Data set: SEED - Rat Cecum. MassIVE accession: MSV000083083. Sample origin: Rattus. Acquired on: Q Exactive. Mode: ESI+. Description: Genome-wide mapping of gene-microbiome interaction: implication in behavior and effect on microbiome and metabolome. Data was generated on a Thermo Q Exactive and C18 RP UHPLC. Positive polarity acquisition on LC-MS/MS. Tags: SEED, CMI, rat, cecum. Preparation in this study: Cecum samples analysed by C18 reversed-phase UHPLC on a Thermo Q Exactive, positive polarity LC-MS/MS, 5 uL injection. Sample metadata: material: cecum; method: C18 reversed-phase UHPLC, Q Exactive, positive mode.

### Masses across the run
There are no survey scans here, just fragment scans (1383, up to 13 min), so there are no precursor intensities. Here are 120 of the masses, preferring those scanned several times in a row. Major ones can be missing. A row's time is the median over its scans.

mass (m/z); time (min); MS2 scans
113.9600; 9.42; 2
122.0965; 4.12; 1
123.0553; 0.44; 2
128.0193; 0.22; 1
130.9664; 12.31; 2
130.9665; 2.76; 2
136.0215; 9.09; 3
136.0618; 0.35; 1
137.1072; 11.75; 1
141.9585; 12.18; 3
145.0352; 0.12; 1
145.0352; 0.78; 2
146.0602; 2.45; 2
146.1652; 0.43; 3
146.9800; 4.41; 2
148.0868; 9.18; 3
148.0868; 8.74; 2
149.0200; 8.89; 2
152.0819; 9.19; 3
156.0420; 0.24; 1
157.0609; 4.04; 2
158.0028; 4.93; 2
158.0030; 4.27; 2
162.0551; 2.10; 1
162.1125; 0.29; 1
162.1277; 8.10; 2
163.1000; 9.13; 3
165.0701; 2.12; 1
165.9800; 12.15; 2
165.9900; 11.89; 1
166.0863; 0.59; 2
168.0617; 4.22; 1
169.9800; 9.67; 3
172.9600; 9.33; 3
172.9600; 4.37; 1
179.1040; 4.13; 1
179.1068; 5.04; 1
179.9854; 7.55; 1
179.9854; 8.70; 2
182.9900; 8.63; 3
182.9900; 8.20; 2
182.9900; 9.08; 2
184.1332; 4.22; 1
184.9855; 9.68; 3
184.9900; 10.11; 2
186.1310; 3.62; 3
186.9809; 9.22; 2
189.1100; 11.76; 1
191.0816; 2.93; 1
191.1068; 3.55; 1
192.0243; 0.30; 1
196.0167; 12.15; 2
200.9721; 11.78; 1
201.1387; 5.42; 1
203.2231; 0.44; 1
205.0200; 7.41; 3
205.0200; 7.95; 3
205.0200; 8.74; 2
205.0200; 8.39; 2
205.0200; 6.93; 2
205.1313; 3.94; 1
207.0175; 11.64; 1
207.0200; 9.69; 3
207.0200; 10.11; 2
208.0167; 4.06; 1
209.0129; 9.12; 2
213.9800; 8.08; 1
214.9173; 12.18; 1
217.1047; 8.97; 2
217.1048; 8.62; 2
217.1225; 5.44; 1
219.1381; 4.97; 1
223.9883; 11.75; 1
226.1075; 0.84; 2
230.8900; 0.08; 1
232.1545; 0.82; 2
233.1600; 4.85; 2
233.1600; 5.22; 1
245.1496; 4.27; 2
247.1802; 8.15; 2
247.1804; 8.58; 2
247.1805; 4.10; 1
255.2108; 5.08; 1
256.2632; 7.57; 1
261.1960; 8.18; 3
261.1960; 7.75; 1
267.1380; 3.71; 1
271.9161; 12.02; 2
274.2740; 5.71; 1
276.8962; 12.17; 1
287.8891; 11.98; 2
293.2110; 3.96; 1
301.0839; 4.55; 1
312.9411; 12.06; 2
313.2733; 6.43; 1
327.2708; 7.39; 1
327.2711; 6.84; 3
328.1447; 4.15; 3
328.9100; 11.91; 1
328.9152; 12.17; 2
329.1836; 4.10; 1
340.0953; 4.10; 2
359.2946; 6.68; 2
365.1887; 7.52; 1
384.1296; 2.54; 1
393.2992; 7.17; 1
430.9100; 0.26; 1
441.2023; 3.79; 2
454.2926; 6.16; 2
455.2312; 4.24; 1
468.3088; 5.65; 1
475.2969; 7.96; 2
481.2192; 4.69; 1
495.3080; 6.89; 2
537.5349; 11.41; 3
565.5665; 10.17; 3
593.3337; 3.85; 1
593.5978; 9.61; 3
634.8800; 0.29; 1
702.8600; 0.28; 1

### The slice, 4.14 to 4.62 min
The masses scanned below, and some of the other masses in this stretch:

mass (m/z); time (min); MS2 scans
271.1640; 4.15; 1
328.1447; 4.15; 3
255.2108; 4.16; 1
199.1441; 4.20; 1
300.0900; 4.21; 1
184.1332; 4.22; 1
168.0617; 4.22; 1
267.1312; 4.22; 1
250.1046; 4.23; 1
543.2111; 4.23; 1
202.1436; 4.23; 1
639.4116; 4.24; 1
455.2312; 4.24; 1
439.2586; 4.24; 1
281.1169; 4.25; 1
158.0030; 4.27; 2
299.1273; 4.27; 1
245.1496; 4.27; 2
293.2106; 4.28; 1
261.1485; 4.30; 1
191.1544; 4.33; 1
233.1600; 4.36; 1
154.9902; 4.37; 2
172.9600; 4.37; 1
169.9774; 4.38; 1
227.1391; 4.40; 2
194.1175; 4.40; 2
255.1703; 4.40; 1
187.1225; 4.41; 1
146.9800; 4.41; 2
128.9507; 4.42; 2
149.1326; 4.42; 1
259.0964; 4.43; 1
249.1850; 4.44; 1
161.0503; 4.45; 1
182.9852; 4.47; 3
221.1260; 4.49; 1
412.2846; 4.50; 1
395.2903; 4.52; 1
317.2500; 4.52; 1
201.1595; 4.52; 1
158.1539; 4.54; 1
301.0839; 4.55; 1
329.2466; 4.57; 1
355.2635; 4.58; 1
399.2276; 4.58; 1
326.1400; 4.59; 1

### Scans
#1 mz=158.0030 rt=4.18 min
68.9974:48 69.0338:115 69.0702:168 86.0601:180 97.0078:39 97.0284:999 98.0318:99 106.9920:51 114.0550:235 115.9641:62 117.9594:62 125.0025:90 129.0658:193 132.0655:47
Low-mass fragments fit 97.0284 C5H5O2+.

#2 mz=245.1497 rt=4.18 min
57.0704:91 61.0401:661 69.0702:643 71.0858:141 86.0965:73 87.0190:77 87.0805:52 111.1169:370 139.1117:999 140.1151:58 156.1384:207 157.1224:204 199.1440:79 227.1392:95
Tentatively 2-(carbamoylcarbamoyl)-2-ethyl-3-methylhexanoic acid, CCCC(C)C(CC)(C(=O)O)C(=O)NC(N)=O (C11H20N2O4, [M+H]+). Class: Carboxylic acids and derivatives.
Peaks:
  227.1392 C11H19N2O3+ loss of H2O
  199.1440 C10H19N2O2+ loss of CH2O2
  157.1224 C9H17O2+ loss of C2H4N2O2
  156.1384 C9H18NO+ loss of C2H3NO3
  139.1117 C9H15O+
  111.1169 C8H15+
  87.0805 C5H11O+
  87.0190 C2H3N2O2+
  86.0965 C5H12N+
  71.0858 C5H11+
  69.0702 C5H9+
  57.0704 C4H9+
Possible structures for C11H20N2O4 [M+H]+ (probability):
  2-(carbamoylcarbamoyl)-2-ethyl-3-methylhexanoic acid, CCCC(C)C(CC)(C(=O)O)C(=O)NC(N)=O (67%)
  other (33%)

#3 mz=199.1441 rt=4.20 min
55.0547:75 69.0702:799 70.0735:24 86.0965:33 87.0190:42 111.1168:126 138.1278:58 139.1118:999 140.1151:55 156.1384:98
Composition C10H19N2O2+; not identified further.
Peaks:
  156.1384 C9H18NO+ loss of HNCO
  139.1118 C9H15O+ loss of CH4N2O
  138.1278 C9H16N+ loss of CH3NO2
  111.1168 C8H15+ loss of C2H4N2O2
  87.0190 C2H3N2O2+
  69.0702 C5H9+
  55.0547 C4H7+

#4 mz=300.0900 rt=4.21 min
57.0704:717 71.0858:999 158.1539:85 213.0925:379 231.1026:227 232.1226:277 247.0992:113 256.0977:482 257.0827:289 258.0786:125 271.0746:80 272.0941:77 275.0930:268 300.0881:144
Precursor loses C2H2O to 258.0786. Low-mass fragments fit 71.0858 C5H11+, 57.0704 C4H9+.

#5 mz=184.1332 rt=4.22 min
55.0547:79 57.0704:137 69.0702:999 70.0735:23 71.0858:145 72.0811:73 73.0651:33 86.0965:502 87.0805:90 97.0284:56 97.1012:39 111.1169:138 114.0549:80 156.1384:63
Composition C10H18NO2+; not identified further.
Peaks:
  156.1384 C9H18NO+ loss of CO
  114.0549 C5H8NO2+ loss of C5H10
  111.1169 C8H15+ loss of C2H3NO2
  97.0284 C5H5O2+ loss of C5H13N
  87.0805 C5H11O+ loss of C5H7NO
  86.0965 C5H12N+ loss of C5H6O2
  72.0811 C4H10N+
  71.0858 C5H11+
  69.0702 C5H9+
  57.0704 C4H9+
  55.0547 C4H7+

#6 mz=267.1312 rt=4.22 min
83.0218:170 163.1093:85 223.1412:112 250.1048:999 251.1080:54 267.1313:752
Appears at about the same time as scan 2, and together they fit one molecule, C11H20N2O4, as [M+H]+ there and [M+Na]+ here. So this ion is probably C11H20N2NaO4+.
Peaks:
  267.1313 C11H20N2NaO4+ (precursor)
  250.1048 C11H17NNaO4+ loss of NH3
  223.1412 C10H20N2NaO2+ loss of CO2
  163.1093 C9H16NaO+
Possible structures for C11H20N2O4 [M+Na]+ (probability):
  2-(carbamoylcarbamoyl)-2-ethyl-3-methylhexanoic acid, CCCC(C)C(CC)(C(=O)O)C(=O)NC(N)=O (25%)
  other (75%)

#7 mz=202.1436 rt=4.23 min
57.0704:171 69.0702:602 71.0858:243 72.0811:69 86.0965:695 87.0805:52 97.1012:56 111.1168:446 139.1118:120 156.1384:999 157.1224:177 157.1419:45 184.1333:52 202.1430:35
Likely formula C10H19NO3 ([M+H]+, ion C10H20NO3+).
Peaks:
  202.1430 C10H20NO3+ (precursor)
  184.1333 C10H18NO2+ loss of H2O
  157.1224 C9H17O2+ loss of CH3NO
  156.1384 C9H18NO+ loss of CH2O2
  139.1118 C9H15O+ loss of CH5NO2
  111.1168 C8H15+ loss of C2H5NO3
  97.1012 C7H13+
  87.0805 C5H11O+
  86.0965 C5H12N+
  72.0811 C4H10N+
  71.0858 C5H11+
  69.0702 C5H9+
  57.0704 C4H9+

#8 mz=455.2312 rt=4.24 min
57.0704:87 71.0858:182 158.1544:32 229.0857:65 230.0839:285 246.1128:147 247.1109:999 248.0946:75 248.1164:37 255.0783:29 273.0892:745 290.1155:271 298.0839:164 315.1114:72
Low-mass fragments fit 71.0858 C5H11+, 57.0704 C4H9+.

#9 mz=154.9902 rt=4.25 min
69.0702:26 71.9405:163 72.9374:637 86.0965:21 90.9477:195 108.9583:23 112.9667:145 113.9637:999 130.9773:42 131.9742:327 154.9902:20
Reads as inorganic or metal-containing ion.

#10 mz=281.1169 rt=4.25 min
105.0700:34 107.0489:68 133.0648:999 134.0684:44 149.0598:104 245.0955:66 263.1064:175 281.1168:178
Composition C18H17O3+; not identified further.
Peaks:
  281.1168 C18H17O3+ (precursor)
  263.1064 C18H15O2+ loss of H2O
  245.0955 C18H13O+ loss of 2 H2O
  149.0598 C9H9O2+
  133.0648 C9H9O+
  107.0489 C7H7O+

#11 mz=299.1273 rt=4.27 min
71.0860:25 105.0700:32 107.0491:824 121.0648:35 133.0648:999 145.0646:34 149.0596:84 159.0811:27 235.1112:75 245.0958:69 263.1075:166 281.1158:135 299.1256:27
[M+H]+, C18H18O4, O=C1OCC(Cc2cccc(O)c2)C1Cc1cccc(O)c1, Enterolactone [level 2].
Peaks:
  299.1256 C18H19O4+ (precursor)
  263.1075 C18H15O2+ loss of 2 H2O
  245.0958 C18H13O+ loss of 3 H2O
  235.1112 C17H15O+ loss of CH2O2 + H2O
  159.0811 C11H11O+
  149.0596 C9H9O2+
  145.0646 C10H9O+
  133.0648 C9H9O+
  121.0648 C8H9O+
  107.0491 C7H7O+ (*Cc1cccc(O)c1)
  105.0700 C8H9+

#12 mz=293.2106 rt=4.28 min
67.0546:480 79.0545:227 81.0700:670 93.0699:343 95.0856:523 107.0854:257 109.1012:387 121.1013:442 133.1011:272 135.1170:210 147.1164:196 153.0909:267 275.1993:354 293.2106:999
Composition C18H29O3+; not identified further.
Peaks:
  293.2106 C18H29O3+ (precursor)
  153.0909 C9H13O2+
  147.1164 C11H15+
  135.1170 C10H15+
  133.1011 C10H13+
  121.1013 C9H13+
  109.1012 C8H13+
  107.0854 C8H11+
  95.0856 C7H11+
  93.0699 C7H9+
  81.0700 C6H9+
  79.0545 C6H7+
  67.0546 C5H7+

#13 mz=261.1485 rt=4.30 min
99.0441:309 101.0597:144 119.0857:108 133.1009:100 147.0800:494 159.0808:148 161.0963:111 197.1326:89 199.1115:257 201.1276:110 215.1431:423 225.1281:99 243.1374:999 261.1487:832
Composition C16H21O3+; not identified further.
Peaks:
  261.1487 C16H21O3+ (precursor)
  243.1374 C16H19O2+ loss of H2O
  225.1281 C16H17O+ loss of 2 H2O
  215.1431 C15H19O+ loss of CH2O2
  201.1276 C14H17O+ loss of C2H4O2
  199.1115 C14H15O+ loss of C2H6O2
  197.1326 C15H17+ loss of CH2O2 + H2O
  161.0963 C11H13O+
  159.0808 C11H11O+
  147.0800 C10H11O+
  133.1009 C10H13+
  119.0857 C9H11+
  101.0597 C5H9O2+
  99.0441 C5H7O2+

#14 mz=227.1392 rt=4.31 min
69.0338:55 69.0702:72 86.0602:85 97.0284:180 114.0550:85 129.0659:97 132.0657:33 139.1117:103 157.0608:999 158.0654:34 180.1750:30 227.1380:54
Likely pentobarbital, CCCC(C)C1(CC)C(=O)NC(=O)NC1=O (C11H18N2O3, [M+H]+).
Peaks:
  227.1380 C11H19N2O3+ (precursor)
  157.0608 C6H9N2O3+ (*C1(CC)C(=O)NC(=O)NC1=O)
  139.1117 C9H15O+ loss of C2H4N2O2
  129.0659 C5H9N2O2+ loss of C6H10O
  114.0550 C5H8NO2+
  97.0284 C5H5O2+
  86.0602 C4H8NO+
  69.0702 C5H9+
  69.0338 C4H5O+
Possible structures for C11H18N2O3 [M+H]+ (probability):
  pentobarbital, CCCC(C)C1(CC)C(=O)NC(=O)NC1=O (83%)
  5-ethyl-5-pentan-3-yl-1,3-diazinane-2,4,6-trione, CCC(CC)C1(CC)C(=O)NC(=O)NC1=O (4%)
  Amobarbital, CCC1(CCC(C)C)C(=O)N=C(O)NC1=O (3%)
  other (10%)

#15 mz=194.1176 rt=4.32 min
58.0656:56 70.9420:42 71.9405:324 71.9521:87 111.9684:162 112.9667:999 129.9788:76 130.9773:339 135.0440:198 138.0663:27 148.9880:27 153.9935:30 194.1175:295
Composition C11H16NO2+; not identified further. This scan alone may not settle the call. Much of the strong signal is not assigned to this ion.

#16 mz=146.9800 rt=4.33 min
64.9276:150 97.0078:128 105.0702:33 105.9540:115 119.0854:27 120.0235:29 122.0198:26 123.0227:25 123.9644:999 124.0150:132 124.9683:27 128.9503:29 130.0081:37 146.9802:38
Reads as inorganic or metal-containing ion. This scan alone may not settle the call.

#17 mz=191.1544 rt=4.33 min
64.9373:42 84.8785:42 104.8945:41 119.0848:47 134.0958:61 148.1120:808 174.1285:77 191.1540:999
Likely formula C12H18N2 ([M+H]+, ion C12H19N2+).
Peaks:
  191.1540 C12H19N2+ (precursor)
  174.1285 C12H16N+ loss of NH3
  148.1120 C10H14N+ loss of C2H5N
  134.0958 C9H12N+ loss of C3H7N
  119.0848 C9H11+ loss of C3H8N2

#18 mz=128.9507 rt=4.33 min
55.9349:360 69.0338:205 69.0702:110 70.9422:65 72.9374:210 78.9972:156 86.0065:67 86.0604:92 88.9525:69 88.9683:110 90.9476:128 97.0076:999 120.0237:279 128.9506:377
Ion formula probably C2H3Cl2O2+. Much of the strong signal is not assigned to this ion.

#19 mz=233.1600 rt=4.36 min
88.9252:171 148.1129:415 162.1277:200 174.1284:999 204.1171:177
No annotation.

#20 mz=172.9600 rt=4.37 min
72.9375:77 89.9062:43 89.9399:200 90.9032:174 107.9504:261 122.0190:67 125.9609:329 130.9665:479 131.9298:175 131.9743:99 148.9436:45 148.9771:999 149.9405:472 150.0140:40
Reads as inorganic or metal-containing ion.

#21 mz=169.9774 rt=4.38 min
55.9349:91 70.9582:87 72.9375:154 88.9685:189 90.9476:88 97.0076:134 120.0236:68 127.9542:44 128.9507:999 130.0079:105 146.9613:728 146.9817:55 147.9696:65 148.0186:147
Reads as inorganic or metal-containing ion.

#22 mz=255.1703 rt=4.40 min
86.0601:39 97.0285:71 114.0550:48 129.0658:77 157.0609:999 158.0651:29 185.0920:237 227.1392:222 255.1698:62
Likely formula C13H22N2O3 ([M+H]+, ion C13H23N2O3+).
Peaks:
  255.1698 C13H23N2O3+ (precursor)
  227.1392 C11H19N2O3+ loss of C2H4
  185.0920 C8H13N2O3+ loss of C5H10
  157.0609 C6H9N2O3+ loss of C7H14
  129.0658 C5H9N2O2+
  114.0550 C5H8NO2+
  97.0285 C5H5O2+
Possible structures for C13H22N2O3 [M+H]+ (probability):
  1,5-diethyl-5-pentan-2-yl-1,3-diazinane-2,4,6-trione, CCCC(C)C1(CC)C(=O)NC(=O)N(CC)C1=O (13%)
  5,5-diethyl-1-pentan-3-yl-1,3-diazinane-2,4,6-trione, CCC(CC)N1C(=O)NC(=O)C(CC)(CC)C1=O (4%)
  other (83%)

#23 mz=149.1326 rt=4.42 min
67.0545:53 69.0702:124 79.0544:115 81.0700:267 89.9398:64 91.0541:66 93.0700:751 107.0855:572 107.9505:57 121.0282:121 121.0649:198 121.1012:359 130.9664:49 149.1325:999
Composition C11H17+; not identified further.
Peaks:
  149.1325 C11H17+ (precursor)
  121.1012 C9H13+ loss of C2H4
  107.0855 C8H11+ loss of C3H6
  93.0700 C7H9+ loss of C4H8
  91.0541 C7H7+ loss of C4H10
  81.0700 C6H9+ loss of C5H8
  79.0544 C6H7+ loss of C5H10
  69.0702 C5H9+ loss of C6H8
  67.0545 C5H7+ loss of C6H10

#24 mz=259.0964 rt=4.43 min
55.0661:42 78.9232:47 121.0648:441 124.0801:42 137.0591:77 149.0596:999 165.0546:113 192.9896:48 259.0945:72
Composition C15H15O4+; not identified further.
Peaks:
  259.0945 C15H15O4+ (precursor)
  165.0546 C9H9O3+ loss of C6H6O
  149.0596 C9H9O2+
  137.0591 C8H9O2+
  121.0648 C8H9O+

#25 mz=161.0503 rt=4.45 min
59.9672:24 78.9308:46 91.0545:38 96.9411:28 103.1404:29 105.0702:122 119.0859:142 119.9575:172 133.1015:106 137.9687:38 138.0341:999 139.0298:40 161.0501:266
No confident match or formula.

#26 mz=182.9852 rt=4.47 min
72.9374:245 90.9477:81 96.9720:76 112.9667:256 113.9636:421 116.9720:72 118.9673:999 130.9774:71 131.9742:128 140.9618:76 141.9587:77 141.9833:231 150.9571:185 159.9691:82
Reads as inorganic or metal-containing ion.

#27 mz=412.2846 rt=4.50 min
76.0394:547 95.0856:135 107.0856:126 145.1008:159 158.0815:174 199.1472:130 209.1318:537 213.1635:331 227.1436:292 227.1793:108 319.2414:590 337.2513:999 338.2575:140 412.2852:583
Likely formula C26H41NO5 ([M+H-2H2O]+, ion C26H38NO3+).
Peaks:
  412.2852 C26H38NO3+ (precursor)
  337.2513 C24H33O+ loss of C2H5NO2
  319.2414 C24H31+ loss of C2H7NO3
  227.1793 C17H23+
  227.1436 C16H19O+
  213.1635 C16H21+
  209.1318 C16H17+
  199.1472 C15H19+
  158.0815 C7H12NO3+
  145.1008 C11H13+
  107.0856 C8H11+
  95.0856 C7H11+
  76.0394 C2H6NO2+

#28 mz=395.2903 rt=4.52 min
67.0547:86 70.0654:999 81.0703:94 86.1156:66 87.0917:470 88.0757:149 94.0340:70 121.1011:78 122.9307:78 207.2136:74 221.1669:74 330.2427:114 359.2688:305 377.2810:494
Likely formula C22H38N2O4 ([M+H]+, ion C22H39N2O4+).
Peaks:
  377.2810 C22H37N2O3+ loss of H2O
  359.2688 C22H35N2O2+ loss of 2 H2O
  330.2427 C21H32NO2+
  121.1011 C9H13+
  88.0757 C4H10NO+
  87.0917 C4H11N2+
  81.0703 C6H9+
  70.0654 C4H8N+
  67.0547 C5H7+

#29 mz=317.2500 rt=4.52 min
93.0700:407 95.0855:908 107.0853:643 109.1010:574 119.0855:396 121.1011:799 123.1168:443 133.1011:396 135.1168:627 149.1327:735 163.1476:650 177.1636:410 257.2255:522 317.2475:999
Formula candidates: C18H37O2S+, score 0.14. Low-mass fragments fit 109.1010 C8H13+, 107.0853 C8H11+, 95.0855 C7H11+, 93.0700 C7H9+.

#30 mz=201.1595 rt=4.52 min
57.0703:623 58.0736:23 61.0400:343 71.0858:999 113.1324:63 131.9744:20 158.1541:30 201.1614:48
Likely formula C10H20N2O2 ([M+H]+, ion C10H21N2O2+).
Peaks:
  201.1614 C10H21N2O2+ (precursor)
  113.1324 C8H17+ loss of C2H4N2O2
  71.0858 C5H11+
  57.0703 C4H9+

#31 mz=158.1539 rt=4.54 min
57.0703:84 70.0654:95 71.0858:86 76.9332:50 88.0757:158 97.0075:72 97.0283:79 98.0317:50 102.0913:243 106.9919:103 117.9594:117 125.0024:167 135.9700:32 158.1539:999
Likely formula C9H19NO ([M+H]+, ion C9H20NO+).

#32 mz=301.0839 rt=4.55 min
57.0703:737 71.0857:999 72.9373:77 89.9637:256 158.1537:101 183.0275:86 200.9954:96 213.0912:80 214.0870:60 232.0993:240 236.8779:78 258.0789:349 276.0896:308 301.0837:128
Precursor loses HNCO to 258.0789. Low-mass fragments fit 71.0857 C5H11+, 57.0703 C4H9+.

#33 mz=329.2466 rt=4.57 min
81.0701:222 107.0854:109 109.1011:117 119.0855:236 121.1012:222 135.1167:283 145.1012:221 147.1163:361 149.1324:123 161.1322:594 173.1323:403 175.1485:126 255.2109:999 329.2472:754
Composition C22H33O2+; not identified further.
Peaks:
  329.2472 C22H33O2+ (precursor)
  255.2109 C19H27+ loss of C3H6O2
  175.1485 C13H19+
  173.1323 C13H17+
  161.1322 C12H17+
  149.1324 C11H17+
  147.1163 C11H15+
  145.1012 C11H13+
  135.1167 C10H15+
  121.1012 C9H13+
  119.0855 C9H11+
  109.1011 C8H13+
  107.0854 C8H11+
  81.0701 C6H9+

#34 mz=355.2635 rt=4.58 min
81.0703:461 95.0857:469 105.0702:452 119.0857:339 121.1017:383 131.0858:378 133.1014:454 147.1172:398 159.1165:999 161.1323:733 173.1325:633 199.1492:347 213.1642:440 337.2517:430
Composition C24H35O2+; not identified further. Class: Steroids and steroid derivatives.
Peaks:
  337.2517 C24H33O+ loss of H2O
  213.1642 C16H21+
  173.1325 C13H17+
  161.1323 C12H17+
  159.1165 C12H15+
  147.1172 C11H15+
  133.1014 C10H13+
  131.0858 C10H11+
  121.1017 C9H13+
  119.0857 C9H11+
  105.0702 C8H9+
  95.0857 C7H11+
  81.0703 C6H9+

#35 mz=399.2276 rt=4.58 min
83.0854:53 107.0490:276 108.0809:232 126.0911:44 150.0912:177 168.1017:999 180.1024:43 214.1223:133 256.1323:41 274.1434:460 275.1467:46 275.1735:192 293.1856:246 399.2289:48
Likely formula C23H30N2O4 ([M+H]+, ion C23H31N2O4+).
Peaks:
  399.2289 C23H31N2O4+ (precursor)
  293.1856 C16H25N2O3+
  274.1434 C16H20NO3+
  256.1323 C16H18NO2+
  214.1223 C14H16NO+
  180.1024 C10H14NO2+
  168.1017 C9H14NO2+
  150.0912 C9H12NO+
  126.0911 C7H12NO+
  108.0809 C7H10N+
  107.0490 C7H7O+
  83.0854 C6H11+

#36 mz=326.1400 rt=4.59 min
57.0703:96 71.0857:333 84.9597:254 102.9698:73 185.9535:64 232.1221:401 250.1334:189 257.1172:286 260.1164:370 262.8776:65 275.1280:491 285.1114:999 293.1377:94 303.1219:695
Low-mass fragments fit 71.0857 C5H11+, 57.0703 C4H9+.

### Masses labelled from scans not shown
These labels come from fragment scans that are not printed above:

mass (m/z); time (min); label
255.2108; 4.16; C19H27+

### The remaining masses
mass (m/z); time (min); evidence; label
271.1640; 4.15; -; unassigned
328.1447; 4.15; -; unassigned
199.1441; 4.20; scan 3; C10H19N2O2+
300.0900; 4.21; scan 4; unassigned
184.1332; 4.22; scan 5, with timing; probably [M+H-H2O]+ of the molecule that gives 202.1436 (C10H19NO3)
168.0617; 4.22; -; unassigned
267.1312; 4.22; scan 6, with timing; probably [M+Na]+ of the molecule that gives 245.1496 (C11H20N2O4)
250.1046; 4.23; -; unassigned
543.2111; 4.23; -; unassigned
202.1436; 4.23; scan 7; probably C10H19NO3 [M+H]+
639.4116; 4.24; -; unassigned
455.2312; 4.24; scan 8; unassigned
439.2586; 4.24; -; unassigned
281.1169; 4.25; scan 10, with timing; probably [M+H-H2O]+ of the molecule that gives 299.1273 (putatively Enterolactone)
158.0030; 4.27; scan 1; unassigned
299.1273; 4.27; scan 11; putatively Enterolactone, C18H18O4 [M+H]+
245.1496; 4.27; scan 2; tentatively 2-(carbamoylcarbamoyl)-2-ethyl-3-methylhexanoic acid, C11H20N2O4 [M+H]+
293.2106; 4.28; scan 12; C18H29O3+
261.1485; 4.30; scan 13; C16H21O3+
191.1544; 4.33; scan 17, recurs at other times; probably C12H18N2 [M+H]+ (perhaps background, or a peak's tail)
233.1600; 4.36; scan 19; unassigned
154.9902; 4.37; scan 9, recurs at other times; probably an inorganic or metal-containing ion (perhaps background, or a peak's tail)
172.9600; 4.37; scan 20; probably an inorganic or metal-containing ion
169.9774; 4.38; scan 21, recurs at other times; probably an inorganic or metal-containing ion (perhaps background, or a peak's tail)
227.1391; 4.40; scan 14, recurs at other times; likely pentobarbital, C11H18N2O3 [M+H]+ (perhaps background, or a peak's tail)
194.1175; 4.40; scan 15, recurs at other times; probably C11H16NO2+ (the spectrum may be mixed) (perhaps background, or a peak's tail)
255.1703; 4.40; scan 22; probably C13H22N2O3 [M+H]+
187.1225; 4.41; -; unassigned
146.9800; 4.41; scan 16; probably an inorganic or metal-containing ion
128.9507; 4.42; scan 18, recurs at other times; tentatively C2H3Cl2O2+ (the spectrum may be mixed) (perhaps background, or a peak's tail)
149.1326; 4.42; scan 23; C11H17+
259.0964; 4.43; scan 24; C15H15O4+
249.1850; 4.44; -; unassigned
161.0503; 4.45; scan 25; unassigned
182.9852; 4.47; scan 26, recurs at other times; probably an inorganic or metal-containing ion (perhaps background, or a peak's tail)
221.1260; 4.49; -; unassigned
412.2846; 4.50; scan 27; probably C26H41NO5 [M+H-2H2O]+
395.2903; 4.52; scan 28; probably C22H38N2O4 [M+H]+
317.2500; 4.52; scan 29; unassigned
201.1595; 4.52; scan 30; probably C10H20N2O2 [M+H]+
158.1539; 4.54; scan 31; probably C9H19NO [M+H]+
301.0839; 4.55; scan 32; unassigned
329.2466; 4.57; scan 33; C22H33O2+
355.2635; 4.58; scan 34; C24H35O2+
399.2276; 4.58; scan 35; probably C23H30N2O4 [M+H]+
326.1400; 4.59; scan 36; unassigned

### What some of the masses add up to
- At 4.23 min, 2 masses probably come from one molecule, C10H19NO3: 202.1436 [M+H]+ and 184.1332 [M+H-H2O]+.
- At 4.27 min, 2 masses probably come from one molecule, putatively Enterolactone (C18H18O4): 299.1273 [M+H]+ and 281.1169 [M+H-H2O]+.
- At 4.27 min, 2 masses probably come from one molecule, tentatively 2-(carbamoylcarbamoyl)-2-ethyl-3-methylhexanoic acid (C11H20N2O4): 245.1496 [M+H]+ and 267.1312 [M+Na]+.